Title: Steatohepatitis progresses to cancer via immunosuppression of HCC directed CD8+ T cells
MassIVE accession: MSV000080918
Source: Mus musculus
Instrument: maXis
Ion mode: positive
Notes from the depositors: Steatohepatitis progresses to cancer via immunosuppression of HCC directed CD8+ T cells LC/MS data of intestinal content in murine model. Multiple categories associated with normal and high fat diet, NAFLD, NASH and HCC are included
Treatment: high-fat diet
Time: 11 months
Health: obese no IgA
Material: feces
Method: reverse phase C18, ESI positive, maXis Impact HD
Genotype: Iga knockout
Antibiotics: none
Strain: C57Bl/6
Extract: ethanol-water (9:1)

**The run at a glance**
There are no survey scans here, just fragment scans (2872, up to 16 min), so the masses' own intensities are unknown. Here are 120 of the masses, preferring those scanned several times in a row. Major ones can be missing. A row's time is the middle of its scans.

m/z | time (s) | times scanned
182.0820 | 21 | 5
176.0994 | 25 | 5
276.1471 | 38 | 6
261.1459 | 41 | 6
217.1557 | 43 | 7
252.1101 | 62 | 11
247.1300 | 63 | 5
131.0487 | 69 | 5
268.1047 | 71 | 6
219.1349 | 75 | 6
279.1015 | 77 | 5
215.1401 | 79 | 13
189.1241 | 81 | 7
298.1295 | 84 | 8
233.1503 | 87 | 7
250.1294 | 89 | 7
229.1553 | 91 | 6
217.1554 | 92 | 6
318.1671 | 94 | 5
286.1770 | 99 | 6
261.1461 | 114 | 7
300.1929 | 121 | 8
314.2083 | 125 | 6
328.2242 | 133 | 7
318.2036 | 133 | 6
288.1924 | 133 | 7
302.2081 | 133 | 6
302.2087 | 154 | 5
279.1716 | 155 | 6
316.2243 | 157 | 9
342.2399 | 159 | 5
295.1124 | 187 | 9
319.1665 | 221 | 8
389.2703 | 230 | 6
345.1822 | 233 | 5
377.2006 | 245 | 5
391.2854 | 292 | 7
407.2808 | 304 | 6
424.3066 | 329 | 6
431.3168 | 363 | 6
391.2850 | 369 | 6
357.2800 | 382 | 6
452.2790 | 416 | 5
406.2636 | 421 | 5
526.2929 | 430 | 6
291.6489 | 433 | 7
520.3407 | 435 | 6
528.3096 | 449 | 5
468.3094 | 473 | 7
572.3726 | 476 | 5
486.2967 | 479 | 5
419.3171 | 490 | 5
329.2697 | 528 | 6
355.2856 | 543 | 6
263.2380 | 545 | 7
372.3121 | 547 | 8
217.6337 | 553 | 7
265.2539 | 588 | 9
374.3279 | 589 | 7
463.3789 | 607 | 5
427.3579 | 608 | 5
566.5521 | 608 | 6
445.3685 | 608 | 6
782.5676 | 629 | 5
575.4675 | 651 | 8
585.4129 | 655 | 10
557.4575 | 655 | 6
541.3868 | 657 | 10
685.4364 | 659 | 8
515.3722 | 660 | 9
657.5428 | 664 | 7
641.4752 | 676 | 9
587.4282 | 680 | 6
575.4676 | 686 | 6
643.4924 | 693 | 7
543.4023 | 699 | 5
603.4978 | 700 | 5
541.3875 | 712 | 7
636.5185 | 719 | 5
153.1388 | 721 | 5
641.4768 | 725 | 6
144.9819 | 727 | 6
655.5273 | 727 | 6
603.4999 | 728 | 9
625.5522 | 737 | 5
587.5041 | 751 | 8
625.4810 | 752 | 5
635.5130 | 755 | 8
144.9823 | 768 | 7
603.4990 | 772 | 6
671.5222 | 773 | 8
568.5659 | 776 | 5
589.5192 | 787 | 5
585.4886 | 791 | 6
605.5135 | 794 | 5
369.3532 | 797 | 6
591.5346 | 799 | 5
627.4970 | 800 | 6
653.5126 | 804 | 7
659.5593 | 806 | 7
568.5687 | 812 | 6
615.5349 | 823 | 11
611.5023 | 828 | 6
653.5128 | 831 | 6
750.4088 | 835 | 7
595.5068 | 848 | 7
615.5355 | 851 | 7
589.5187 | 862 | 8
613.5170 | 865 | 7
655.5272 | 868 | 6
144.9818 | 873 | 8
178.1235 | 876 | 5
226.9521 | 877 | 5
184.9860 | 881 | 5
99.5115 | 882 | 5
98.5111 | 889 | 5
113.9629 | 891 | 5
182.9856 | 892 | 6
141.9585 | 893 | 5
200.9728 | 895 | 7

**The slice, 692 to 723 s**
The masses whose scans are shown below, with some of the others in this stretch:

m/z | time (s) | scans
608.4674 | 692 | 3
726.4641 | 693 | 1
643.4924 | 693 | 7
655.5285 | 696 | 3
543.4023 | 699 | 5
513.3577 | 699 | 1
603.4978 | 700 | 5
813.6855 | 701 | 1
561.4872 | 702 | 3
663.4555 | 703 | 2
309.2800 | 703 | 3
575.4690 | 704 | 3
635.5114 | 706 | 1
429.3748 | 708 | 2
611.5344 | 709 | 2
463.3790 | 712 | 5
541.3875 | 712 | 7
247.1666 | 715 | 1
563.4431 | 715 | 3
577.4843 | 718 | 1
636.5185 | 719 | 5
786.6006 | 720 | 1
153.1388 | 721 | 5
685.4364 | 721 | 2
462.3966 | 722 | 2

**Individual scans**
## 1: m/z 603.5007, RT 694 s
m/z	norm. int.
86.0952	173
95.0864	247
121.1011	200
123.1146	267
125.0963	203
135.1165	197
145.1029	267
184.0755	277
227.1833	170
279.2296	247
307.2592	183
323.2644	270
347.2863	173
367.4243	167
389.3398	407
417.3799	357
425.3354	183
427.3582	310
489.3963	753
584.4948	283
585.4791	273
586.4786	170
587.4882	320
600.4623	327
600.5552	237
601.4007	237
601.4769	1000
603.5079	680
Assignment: By mass alone: 135.1165 C10H15+, 125.0963 C8H13O+, 121.1011 C9H13+, 95.0864 C7H11+.

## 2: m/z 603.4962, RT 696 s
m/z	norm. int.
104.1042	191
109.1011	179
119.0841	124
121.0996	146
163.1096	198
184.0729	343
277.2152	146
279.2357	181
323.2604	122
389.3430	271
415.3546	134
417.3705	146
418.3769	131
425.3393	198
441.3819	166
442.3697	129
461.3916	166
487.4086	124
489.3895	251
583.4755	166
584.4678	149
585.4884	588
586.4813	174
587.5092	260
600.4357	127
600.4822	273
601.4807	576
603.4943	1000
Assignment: By mass alone: 109.1011 C8H13+. Candidate ion formulas, none certain: C36H68NaO5+, score 0.09.

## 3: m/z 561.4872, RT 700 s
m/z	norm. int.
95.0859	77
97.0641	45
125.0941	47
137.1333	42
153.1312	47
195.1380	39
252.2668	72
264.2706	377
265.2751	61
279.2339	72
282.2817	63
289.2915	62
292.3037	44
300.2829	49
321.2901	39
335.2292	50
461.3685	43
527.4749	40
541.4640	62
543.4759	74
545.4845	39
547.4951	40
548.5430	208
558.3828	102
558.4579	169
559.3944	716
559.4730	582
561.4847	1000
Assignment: Ion formula probably C36H65O4+. This scan alone may not settle the call.

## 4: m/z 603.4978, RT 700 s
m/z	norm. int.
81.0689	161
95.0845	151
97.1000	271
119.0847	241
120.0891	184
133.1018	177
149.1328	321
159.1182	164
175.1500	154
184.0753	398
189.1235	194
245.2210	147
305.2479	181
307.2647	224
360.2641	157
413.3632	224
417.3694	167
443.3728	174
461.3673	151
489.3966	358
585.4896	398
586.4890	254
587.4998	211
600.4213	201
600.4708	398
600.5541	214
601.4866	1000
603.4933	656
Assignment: By mass alone: 149.1328 C11H17+, 133.1018 C10H13+, 119.0847 C9H11+.

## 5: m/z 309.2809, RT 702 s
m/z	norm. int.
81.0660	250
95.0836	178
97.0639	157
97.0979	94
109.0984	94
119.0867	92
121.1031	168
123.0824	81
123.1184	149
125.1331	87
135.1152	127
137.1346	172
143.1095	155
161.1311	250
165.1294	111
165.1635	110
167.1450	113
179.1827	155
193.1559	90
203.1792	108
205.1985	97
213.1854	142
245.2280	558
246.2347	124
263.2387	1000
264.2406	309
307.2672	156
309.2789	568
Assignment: Composition C20H37O2+; not identified further. This scan alone may not settle the call.

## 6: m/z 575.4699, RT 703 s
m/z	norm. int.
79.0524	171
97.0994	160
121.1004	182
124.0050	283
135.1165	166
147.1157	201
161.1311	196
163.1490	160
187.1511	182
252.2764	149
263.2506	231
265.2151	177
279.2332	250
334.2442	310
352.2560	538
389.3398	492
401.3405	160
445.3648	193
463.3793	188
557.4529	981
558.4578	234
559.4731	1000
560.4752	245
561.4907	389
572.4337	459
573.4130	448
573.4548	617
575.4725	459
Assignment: Ion formula probably C36H63O5+.

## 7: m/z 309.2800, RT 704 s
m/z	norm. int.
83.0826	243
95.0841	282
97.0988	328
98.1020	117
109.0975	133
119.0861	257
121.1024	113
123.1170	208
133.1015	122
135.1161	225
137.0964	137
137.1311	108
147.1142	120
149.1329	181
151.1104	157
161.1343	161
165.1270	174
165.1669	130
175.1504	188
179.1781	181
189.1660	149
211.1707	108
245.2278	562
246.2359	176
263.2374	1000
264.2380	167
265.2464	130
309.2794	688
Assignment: Composition C20H37O2+; not identified further. This scan alone may not settle the call.

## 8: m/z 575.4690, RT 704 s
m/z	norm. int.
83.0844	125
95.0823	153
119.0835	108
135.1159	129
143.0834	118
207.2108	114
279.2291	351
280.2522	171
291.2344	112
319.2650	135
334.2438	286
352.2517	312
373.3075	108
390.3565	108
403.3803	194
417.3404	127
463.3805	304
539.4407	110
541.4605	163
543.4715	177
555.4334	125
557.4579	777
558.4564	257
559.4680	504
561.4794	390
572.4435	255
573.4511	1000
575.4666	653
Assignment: Ion formula probably C36H63O5+.

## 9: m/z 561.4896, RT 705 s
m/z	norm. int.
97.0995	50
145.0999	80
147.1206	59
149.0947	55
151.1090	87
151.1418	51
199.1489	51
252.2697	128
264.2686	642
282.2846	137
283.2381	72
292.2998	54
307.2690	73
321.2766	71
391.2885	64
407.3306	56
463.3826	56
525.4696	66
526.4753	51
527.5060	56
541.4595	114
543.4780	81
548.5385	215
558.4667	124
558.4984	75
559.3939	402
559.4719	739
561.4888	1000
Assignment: Ion formula probably C36H65O4+.

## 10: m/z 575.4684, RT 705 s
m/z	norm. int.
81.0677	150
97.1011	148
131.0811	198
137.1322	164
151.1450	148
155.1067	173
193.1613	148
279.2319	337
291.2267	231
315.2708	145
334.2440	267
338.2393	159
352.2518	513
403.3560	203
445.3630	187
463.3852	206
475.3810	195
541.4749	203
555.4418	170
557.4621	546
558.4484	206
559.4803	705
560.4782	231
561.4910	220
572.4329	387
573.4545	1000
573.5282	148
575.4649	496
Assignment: Ion formula probably C36H63O5+.

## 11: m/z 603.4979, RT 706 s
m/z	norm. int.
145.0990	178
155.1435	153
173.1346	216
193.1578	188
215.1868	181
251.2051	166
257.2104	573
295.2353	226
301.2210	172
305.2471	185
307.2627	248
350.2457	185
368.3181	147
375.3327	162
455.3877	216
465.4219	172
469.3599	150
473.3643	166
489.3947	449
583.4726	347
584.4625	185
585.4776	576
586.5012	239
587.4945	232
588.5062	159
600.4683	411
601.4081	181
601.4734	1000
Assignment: Ion formula probably C38H67O5+. This scan alone may not settle the call. Much of the strong signal is not assigned to this ion.

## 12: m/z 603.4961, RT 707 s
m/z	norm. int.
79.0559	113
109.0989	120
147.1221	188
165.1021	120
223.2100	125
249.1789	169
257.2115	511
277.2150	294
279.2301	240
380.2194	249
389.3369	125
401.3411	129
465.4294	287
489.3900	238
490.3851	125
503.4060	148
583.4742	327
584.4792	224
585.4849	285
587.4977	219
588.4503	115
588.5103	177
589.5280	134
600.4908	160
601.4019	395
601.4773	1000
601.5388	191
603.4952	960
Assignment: Ion formula probably C38H67O5+. This scan alone may not settle the call.

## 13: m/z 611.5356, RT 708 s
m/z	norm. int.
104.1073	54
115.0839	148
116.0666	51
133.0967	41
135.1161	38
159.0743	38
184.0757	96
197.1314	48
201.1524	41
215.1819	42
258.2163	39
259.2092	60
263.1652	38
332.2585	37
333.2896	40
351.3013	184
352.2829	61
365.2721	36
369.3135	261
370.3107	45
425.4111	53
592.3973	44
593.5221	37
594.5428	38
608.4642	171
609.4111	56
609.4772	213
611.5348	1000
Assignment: Neutral losses: H2O to 593.5221. By mass alone: 135.1161 C10H15+, 133.0967 C5H13N2O2+, 104.1073 C5H14NO+. Possible markers: 104.1073 (choline).

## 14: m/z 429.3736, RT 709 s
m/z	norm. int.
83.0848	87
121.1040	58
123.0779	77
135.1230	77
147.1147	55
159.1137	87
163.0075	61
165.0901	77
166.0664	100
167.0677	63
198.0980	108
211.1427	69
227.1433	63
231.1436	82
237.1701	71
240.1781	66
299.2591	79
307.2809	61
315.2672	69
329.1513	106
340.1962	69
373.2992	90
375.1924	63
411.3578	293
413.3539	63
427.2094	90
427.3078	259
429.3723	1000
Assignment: Ion formula probably C29H49O2+.

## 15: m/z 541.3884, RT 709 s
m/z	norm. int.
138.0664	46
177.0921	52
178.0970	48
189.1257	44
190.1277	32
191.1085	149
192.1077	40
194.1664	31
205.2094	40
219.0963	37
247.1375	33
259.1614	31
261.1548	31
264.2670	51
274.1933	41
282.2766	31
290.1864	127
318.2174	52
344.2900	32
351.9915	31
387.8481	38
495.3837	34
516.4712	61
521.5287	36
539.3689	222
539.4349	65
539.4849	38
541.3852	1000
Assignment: Neutral losses: CH2O2 to 495.3837.

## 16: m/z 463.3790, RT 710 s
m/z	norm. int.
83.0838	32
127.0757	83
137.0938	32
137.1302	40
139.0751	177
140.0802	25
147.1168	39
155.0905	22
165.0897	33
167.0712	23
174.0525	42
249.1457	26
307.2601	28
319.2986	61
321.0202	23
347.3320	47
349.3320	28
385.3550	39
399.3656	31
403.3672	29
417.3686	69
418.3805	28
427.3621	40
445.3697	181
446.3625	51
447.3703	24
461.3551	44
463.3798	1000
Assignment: Composition C29H51O4+; not identified further.

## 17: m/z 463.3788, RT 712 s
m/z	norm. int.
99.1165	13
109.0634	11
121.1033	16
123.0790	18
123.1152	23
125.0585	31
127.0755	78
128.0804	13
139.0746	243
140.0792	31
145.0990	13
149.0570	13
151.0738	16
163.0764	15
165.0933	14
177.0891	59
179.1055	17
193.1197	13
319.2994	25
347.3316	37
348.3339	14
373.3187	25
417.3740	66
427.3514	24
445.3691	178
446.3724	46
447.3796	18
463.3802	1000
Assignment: Ion formula probably C29H51O4+. This scan alone may not settle the call.
Annotated peaks:
- 463.3802: precursor
- 445.3691: C29H49O3+ (H2O lost)
- 417.3740: C28H49O2+ (CH2O2 lost)
- 347.3316: C24H43O+
- 319.2994: C22H39O+
- 163.0764: C10H11O2+
- 139.0746: C8H11O2+
- 127.0755: C7H11O2+
- 99.1165: C7H15+

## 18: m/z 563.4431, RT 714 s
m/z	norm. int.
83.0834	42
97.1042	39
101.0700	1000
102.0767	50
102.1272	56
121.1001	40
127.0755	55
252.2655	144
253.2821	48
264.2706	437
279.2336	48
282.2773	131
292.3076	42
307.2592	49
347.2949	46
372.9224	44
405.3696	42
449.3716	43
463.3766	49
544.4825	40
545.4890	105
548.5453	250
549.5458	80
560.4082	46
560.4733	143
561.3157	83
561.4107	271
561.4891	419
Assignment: By mass alone: 127.0755 C7H11O2+, 102.1272 C6H16N+.

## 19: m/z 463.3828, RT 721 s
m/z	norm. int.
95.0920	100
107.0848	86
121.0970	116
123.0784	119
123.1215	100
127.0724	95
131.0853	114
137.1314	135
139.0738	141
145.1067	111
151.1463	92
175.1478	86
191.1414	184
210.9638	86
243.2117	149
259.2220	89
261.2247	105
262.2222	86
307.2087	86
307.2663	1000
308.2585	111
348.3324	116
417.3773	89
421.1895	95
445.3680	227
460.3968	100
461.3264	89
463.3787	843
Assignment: By mass alone: 131.0853 C10H11+, 121.0970 C4H13N2O2+, 107.0848 C8H11+.

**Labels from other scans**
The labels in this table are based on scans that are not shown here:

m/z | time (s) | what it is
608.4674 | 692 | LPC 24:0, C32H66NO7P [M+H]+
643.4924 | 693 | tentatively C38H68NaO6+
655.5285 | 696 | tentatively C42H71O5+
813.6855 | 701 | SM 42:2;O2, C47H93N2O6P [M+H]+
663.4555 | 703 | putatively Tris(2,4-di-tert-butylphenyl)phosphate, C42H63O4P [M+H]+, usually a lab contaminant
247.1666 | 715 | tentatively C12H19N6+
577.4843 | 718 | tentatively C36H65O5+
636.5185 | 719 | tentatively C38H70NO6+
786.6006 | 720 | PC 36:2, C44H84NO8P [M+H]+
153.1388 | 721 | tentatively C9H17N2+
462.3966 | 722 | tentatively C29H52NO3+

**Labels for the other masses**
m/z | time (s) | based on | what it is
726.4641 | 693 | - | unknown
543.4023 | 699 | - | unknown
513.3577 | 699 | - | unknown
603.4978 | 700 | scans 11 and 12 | tentatively C38H67O5+ (the spectrum may be mixed)
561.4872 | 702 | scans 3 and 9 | tentatively C36H65O4+
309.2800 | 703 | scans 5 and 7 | probably C20H37O2+
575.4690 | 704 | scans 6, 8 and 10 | tentatively C36H63O5+
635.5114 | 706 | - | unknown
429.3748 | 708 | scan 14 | tentatively C29H49O2+
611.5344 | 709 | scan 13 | unknown
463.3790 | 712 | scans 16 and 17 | probably C29H51O4+
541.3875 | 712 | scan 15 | unknown
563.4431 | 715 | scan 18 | unknown
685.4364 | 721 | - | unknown